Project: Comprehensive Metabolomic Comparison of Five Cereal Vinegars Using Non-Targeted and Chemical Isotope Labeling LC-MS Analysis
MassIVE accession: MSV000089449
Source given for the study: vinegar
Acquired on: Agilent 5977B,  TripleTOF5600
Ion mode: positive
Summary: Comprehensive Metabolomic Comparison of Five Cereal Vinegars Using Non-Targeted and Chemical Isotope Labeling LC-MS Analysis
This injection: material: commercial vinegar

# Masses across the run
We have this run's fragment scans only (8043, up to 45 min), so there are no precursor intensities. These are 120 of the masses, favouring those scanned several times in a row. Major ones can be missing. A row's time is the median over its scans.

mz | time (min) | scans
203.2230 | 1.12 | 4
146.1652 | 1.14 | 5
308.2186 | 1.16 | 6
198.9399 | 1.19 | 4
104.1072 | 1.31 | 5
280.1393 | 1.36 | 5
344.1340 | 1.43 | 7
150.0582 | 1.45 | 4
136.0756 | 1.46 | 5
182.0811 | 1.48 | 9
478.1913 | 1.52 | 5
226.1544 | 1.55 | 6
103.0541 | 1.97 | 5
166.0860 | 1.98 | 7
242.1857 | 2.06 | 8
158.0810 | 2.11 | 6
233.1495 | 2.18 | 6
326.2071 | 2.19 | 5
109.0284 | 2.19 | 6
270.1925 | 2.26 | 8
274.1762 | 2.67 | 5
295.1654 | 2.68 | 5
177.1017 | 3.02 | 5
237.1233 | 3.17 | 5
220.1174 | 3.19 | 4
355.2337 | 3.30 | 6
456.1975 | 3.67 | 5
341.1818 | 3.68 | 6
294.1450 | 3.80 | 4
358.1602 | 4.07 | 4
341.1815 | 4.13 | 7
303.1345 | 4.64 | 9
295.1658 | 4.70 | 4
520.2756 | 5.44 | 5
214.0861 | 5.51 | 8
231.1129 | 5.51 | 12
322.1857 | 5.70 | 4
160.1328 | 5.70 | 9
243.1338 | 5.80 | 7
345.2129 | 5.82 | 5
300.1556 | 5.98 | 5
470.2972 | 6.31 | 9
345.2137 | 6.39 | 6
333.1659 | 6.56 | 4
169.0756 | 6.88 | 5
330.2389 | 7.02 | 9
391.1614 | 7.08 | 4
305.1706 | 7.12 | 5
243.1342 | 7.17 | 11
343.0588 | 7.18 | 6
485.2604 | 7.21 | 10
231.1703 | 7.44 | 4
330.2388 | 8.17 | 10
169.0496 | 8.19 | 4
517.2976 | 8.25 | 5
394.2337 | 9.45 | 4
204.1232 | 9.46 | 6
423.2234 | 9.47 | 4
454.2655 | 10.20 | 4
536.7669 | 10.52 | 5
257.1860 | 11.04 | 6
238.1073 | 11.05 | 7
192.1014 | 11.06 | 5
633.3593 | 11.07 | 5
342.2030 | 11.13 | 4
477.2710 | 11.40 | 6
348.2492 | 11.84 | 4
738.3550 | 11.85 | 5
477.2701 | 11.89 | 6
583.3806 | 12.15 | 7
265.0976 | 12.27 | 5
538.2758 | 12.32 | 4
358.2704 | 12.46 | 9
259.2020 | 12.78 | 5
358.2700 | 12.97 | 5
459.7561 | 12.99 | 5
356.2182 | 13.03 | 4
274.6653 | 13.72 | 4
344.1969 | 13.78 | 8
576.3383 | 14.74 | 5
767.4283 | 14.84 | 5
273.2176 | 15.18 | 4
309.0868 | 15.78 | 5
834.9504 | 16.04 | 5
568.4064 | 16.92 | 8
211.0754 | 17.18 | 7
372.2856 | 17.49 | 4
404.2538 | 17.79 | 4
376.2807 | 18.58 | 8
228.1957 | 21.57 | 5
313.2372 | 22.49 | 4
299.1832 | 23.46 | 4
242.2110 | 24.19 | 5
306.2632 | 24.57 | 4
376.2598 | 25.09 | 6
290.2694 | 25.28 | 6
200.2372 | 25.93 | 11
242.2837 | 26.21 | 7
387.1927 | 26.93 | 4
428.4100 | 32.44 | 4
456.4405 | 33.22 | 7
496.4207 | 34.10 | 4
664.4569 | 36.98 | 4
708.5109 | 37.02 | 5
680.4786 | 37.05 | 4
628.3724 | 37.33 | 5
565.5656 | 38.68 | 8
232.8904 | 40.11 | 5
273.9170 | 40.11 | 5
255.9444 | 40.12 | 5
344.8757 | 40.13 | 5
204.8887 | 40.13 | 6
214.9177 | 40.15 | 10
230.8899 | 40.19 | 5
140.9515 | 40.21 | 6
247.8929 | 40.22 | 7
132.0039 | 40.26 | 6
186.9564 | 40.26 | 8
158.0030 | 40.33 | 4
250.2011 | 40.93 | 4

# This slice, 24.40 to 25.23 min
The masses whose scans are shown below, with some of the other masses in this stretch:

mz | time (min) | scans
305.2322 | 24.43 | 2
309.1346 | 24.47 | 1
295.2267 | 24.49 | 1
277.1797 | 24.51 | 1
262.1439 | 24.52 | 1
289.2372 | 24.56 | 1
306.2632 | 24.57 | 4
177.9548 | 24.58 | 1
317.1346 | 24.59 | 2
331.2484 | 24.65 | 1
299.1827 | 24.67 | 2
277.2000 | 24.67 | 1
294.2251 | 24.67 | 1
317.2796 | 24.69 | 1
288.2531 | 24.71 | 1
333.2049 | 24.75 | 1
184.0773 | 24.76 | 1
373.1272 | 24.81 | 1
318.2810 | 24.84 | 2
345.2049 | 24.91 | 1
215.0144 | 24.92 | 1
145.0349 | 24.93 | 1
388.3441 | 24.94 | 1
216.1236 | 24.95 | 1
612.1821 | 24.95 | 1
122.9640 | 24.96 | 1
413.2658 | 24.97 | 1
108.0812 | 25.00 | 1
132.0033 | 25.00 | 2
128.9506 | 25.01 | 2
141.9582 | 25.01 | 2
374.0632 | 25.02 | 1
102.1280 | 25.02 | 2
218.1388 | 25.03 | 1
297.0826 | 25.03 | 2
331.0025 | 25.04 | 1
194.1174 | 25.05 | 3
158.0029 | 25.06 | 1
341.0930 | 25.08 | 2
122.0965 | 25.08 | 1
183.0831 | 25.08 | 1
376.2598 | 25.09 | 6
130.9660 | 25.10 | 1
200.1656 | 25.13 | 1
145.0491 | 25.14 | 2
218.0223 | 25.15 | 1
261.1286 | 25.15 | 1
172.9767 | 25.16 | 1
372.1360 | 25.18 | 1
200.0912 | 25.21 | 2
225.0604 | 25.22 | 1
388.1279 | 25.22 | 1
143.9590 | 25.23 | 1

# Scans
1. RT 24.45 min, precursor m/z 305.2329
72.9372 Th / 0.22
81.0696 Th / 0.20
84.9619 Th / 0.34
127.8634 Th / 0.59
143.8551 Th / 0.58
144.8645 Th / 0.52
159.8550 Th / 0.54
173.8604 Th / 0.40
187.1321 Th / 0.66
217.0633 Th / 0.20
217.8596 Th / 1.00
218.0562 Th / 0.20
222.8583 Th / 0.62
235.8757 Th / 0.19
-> Small ions: 81.0696 C6H9+.

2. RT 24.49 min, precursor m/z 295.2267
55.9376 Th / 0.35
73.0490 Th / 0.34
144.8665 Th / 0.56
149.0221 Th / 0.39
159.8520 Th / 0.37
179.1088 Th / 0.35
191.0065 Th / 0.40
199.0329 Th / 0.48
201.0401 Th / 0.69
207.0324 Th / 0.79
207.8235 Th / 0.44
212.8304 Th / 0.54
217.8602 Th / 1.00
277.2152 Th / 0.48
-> Tentative composition C18H31O3+. Much of the strong signal is not assigned to this ion.

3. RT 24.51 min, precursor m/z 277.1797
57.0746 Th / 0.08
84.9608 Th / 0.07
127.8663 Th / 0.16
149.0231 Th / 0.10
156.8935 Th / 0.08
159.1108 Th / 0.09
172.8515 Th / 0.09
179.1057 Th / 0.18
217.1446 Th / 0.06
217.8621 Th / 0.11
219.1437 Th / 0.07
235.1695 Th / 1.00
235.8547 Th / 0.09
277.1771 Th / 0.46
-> The ion is C17H25O3+.
Peak assignments: 277.1771 = C17H25O3+ (precursor); 235.1695 = C15H23O2+; 149.0231 = C8H5O3+

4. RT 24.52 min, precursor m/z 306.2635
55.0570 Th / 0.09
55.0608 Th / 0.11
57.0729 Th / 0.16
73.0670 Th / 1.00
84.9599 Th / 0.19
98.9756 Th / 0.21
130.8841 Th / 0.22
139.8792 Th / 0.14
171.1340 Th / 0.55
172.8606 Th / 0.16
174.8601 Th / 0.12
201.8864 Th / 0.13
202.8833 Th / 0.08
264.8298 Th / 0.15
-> Tentative composition C16H36NO4+. This scan alone may not settle the call. Much of the strong signal is not assigned to this ion.

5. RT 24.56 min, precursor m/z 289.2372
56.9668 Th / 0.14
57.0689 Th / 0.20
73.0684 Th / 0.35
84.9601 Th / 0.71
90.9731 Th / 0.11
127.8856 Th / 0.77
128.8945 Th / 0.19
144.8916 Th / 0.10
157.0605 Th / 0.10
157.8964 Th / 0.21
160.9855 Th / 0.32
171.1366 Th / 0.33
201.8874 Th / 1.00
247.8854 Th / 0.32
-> Tentative composition C16H33O4+. This ion alone may not settle the call. Much of the strong signal is not assigned to this ion.

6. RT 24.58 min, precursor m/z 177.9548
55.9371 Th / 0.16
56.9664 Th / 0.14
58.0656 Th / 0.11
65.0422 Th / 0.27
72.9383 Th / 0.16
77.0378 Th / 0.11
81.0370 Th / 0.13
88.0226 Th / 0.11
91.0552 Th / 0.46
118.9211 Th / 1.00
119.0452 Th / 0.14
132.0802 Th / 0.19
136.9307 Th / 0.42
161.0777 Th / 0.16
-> No confident match or formula.

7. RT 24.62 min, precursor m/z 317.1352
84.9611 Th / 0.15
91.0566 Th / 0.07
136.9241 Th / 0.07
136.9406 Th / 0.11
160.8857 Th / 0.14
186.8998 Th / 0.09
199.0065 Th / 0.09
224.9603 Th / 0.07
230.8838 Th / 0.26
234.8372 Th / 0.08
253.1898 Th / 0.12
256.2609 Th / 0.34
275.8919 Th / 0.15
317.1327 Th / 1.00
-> No confident match or formula.

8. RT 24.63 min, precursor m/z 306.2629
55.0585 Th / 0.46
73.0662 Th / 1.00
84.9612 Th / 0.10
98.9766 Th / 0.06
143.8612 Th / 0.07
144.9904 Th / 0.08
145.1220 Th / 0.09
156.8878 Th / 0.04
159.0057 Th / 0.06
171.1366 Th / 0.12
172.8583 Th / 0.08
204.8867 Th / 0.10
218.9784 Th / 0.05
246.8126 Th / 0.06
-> Tentative composition C16H36NO4+. This scan alone may not settle the call.

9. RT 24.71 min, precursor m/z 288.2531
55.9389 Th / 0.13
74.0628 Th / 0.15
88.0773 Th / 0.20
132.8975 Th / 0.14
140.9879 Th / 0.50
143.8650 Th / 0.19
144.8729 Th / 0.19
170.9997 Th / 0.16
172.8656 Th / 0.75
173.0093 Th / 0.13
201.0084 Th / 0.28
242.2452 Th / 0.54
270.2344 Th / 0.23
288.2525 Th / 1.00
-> Tentative composition C16H34NO3+. Much of the strong signal is not assigned to this ion.

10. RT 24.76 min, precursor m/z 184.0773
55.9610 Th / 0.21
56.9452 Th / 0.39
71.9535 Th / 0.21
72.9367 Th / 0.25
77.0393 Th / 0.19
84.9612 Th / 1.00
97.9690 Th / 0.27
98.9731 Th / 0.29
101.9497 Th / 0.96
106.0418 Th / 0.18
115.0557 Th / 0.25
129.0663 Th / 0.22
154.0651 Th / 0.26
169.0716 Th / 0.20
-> Small ions: 77.0393 C6H5+.

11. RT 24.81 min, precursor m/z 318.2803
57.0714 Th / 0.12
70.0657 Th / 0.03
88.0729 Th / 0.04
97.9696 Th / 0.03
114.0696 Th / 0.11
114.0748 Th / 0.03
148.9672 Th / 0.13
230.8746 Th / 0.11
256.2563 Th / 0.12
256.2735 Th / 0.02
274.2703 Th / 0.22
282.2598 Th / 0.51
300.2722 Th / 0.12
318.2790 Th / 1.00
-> Precursor loses 2 H2O to 282.2598. Small ions: 70.0657 C4H8N+.

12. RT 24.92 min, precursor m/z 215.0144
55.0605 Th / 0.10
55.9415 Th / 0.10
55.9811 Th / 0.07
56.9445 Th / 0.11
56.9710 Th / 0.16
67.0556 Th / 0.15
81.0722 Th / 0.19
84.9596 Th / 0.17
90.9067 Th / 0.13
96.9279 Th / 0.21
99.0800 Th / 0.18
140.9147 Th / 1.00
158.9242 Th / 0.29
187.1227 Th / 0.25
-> Likely inorganic or metal-containing ion.

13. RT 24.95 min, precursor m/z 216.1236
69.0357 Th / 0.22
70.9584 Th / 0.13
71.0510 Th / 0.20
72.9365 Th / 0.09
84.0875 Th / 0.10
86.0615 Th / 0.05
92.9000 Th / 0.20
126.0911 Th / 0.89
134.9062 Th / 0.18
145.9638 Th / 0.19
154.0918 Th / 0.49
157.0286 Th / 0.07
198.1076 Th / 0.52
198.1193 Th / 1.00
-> The ion is C10H18NO4+. This scan alone may not settle the call. Much of the strong signal is not assigned to this ion.

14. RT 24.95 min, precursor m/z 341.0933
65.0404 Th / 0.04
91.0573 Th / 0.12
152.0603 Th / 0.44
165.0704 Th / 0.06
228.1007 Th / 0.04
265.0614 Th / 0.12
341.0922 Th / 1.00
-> C19H18O4P+; most likely C19H17O4P as [M+H]+. No structure assigned.

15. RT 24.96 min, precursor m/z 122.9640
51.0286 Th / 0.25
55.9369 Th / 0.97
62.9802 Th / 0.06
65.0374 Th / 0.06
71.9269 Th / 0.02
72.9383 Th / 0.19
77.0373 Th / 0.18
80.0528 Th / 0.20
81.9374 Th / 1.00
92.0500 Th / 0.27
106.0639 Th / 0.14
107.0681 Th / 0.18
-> Likely inorganic or metal-containing ion.

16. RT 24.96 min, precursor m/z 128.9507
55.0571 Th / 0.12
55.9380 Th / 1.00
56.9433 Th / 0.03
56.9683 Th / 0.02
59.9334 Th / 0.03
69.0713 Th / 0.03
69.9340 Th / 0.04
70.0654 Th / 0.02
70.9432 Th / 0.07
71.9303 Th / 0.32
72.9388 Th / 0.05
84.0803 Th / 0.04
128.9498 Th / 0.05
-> Likely inorganic or metal-containing ion.

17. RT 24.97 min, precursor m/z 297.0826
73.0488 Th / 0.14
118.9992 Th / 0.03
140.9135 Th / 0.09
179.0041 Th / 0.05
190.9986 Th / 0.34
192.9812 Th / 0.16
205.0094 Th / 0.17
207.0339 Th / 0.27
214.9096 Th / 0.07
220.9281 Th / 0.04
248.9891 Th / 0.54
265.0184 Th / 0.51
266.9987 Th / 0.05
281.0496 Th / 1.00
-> Likely siloxane background ion.

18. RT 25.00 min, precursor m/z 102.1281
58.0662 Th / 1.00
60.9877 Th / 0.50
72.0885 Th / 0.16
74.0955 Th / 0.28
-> The ion is C6H16N+. This scan alone may not settle the call.

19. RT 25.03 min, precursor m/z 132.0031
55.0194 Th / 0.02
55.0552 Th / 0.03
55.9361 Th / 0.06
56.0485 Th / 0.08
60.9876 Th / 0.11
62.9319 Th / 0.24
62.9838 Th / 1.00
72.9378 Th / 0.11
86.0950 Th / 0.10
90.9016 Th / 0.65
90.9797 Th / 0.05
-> Likely inorganic or metal-containing ion.

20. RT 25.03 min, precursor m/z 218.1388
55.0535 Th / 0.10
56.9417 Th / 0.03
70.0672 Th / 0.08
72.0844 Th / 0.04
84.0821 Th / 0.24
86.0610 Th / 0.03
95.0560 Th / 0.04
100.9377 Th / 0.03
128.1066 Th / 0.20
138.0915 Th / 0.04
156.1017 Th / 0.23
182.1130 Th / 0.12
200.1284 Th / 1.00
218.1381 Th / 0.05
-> The ion is C10H20NO4+.
Peak assignments: 218.1381 = C10H20NO4+ (precursor); 200.1284 = C10H18NO3+; 156.1017 = C8H14NO2+; 128.1066 = C7H14NO+; 55.0535 = C4H7+

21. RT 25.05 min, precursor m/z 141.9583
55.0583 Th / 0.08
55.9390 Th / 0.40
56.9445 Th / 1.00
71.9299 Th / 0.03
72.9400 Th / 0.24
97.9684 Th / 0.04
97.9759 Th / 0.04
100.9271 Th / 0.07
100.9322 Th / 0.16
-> Likely inorganic or metal-containing ion. This scan alone may not settle the call.

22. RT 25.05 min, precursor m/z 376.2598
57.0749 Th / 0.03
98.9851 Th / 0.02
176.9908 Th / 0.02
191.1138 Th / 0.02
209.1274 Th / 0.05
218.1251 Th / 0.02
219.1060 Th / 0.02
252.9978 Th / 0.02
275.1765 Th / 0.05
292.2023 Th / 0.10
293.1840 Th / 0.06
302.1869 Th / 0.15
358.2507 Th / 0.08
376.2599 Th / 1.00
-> Tentatively CC(C)(C)C(=O)Nc1cc(NC(=O)C(C)(C)C)cc(NC(=O)C(C)(C)C)c1 (C21H33N3O3, [M+H]+). Likely class: Benzene and substituted derivatives. This scan alone may not settle the call.
Ranked candidates for C21H33N3O3 [M+H]+: CC(C)(C)C(=O)Nc1cc(NC(=O)C(C)(C)C)cc(NC(=O)C(C)(C)C)c1 65%; none of these 35%
Peak assignments: 376.2599 = C21H34N3O3+ (precursor); 358.2507 = C21H32N3O2+; 302.1869 = C17H24N3O2+; 292.2023 = C16H26N3O2+; 275.1765 = C16H23N2O2+

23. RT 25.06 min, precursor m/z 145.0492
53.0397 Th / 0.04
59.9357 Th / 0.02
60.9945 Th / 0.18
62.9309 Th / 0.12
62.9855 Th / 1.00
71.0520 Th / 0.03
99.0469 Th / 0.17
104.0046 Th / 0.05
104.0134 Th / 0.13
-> The ion is C6H9O4+. Much of the strong signal is not assigned to this ion.

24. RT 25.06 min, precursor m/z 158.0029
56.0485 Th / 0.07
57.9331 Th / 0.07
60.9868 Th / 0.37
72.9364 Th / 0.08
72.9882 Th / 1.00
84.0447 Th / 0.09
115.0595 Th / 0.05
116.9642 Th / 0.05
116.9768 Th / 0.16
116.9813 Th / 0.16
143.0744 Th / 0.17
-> Likely inorganic or metal-containing ion.

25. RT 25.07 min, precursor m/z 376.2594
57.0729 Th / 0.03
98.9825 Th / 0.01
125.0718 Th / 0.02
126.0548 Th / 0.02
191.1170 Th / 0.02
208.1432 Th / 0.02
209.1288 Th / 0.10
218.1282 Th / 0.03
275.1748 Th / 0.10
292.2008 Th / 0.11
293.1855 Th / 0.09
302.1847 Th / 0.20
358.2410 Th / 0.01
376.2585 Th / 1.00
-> The ion is C21H34N3O3+. This scan alone may not settle the call.
Peak assignments: 376.2585 = C21H34N3O3+ (precursor); 293.1855 = C16H25N2O3+; 292.2008 = C16H26N3O2+; 275.1748 = C16H23N2O2+; 218.1282 = C12H16N3O+; 209.1288 = C11H17N2O2+; 126.0548 = C6H8NO2+; 125.0718 = C6H9N2O+

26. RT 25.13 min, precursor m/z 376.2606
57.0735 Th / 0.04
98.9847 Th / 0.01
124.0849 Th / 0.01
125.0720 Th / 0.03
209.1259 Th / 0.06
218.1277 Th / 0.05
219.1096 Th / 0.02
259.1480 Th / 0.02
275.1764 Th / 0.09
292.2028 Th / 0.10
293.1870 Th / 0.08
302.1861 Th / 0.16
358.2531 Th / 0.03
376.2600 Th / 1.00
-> Tentatively CC(C)(C)C(=O)Nc1cc(NC(=O)C(C)(C)C)cc(NC(=O)C(C)(C)C)c1 (C21H33N3O3, [M+H]+). This scan alone may not settle the call.
Ranked candidates for C21H33N3O3 [M+H]+: CC(C)(C)C(=O)Nc1cc(NC(=O)C(C)(C)C)cc(NC(=O)C(C)(C)C)c1 68%; none of these 32%
Peak assignments: 376.2600 = C21H34N3O3+ (precursor); 302.1861 = C17H24N3O2+; 293.1870 = C16H25N2O3+; 292.2028 = C16H26N3O2+; 275.1764 = C16H23N2O2+; 125.0720 = C6H9N2O+

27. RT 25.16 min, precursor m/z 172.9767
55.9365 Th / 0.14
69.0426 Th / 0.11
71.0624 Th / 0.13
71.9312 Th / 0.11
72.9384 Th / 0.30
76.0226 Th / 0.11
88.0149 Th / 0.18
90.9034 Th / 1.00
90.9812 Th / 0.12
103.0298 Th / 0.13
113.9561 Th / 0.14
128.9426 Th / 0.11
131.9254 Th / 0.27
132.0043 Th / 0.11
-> Likely inorganic or metal-containing ion.

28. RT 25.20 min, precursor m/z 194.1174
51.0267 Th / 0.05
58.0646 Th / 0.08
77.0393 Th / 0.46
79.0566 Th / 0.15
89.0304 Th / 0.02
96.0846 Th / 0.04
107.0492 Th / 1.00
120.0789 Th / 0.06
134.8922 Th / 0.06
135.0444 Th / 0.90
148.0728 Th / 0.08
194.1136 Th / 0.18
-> The ion is C11H16NO2+.
Peak assignments: 135.0444 = C8H7O2+; 107.0492 = C7H7O+; 77.0393 = C6H5+; 58.0646 = C3H8N+

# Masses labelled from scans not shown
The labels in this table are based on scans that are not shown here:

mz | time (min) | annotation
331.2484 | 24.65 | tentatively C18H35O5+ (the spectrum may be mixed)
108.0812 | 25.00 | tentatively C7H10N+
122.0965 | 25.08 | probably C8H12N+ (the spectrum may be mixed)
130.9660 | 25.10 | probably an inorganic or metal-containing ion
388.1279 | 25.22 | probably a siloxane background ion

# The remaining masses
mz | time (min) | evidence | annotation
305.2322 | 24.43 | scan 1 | unlabelled
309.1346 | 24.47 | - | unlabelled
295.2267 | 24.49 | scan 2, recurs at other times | tentatively C18H31O3+ (the spectrum may be mixed) (perhaps background, or a peak's tail)
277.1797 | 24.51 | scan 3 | C17H25O3+
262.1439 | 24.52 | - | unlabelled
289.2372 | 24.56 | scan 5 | tentatively C16H33O4+ (the spectrum may be mixed)
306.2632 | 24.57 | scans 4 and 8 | tentatively C16H36NO4+ (the spectrum may be mixed)
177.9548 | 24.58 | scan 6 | unlabelled
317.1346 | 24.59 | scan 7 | unlabelled
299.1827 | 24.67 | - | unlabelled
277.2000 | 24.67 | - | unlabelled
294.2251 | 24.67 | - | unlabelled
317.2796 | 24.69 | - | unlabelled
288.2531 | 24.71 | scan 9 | tentatively C16H34NO3+ (the spectrum may be mixed)
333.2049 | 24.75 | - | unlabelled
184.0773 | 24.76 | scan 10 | unlabelled
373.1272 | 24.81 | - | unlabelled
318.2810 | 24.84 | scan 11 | unlabelled
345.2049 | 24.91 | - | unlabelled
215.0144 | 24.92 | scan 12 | probably an inorganic or metal-containing ion
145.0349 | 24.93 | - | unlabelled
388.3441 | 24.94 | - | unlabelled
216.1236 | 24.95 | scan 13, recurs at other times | probably C10H18NO4+ (the spectrum may be mixed) (perhaps background, or a peak's tail)
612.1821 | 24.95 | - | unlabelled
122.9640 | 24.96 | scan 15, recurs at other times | probably an inorganic or metal-containing ion (perhaps background, or a peak's tail)
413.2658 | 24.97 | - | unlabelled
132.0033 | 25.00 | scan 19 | probably an inorganic or metal-containing ion
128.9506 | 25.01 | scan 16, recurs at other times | probably an inorganic or metal-containing ion (perhaps background, or a peak's tail)
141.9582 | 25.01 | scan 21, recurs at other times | probably an inorganic or metal-containing ion (perhaps background, or a peak's tail)
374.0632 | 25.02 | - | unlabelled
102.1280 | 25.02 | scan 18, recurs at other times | probably C6H16N+ (perhaps background, or a peak's tail)
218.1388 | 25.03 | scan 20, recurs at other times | C10H20NO4+ (perhaps background, or a peak's tail)
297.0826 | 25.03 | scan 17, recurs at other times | probably a siloxane background ion (perhaps background, or a peak's tail)
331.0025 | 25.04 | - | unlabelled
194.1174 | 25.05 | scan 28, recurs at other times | C11H16NO2+ (perhaps background, or a peak's tail)
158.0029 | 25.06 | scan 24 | probably an inorganic or metal-containing ion
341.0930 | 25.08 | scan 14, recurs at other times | probably C19H17O4P [M+H]+ (perhaps background, or a peak's tail)
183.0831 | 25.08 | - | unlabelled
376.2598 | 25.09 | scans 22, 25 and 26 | tentatively CC(C)(C)C(=O)Nc1cc(NC(=O)C(C)(C)C)cc(NC(=O)C(C)(C)C)c1, C21H33N3O3 [M+H]+, usually a lab contaminant
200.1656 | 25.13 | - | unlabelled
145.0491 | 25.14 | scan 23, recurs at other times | probably C6H9O4+ (the spectrum may be mixed) (perhaps background, or a peak's tail)
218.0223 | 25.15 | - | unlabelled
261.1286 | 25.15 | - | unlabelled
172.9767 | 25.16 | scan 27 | probably an inorganic or metal-containing ion
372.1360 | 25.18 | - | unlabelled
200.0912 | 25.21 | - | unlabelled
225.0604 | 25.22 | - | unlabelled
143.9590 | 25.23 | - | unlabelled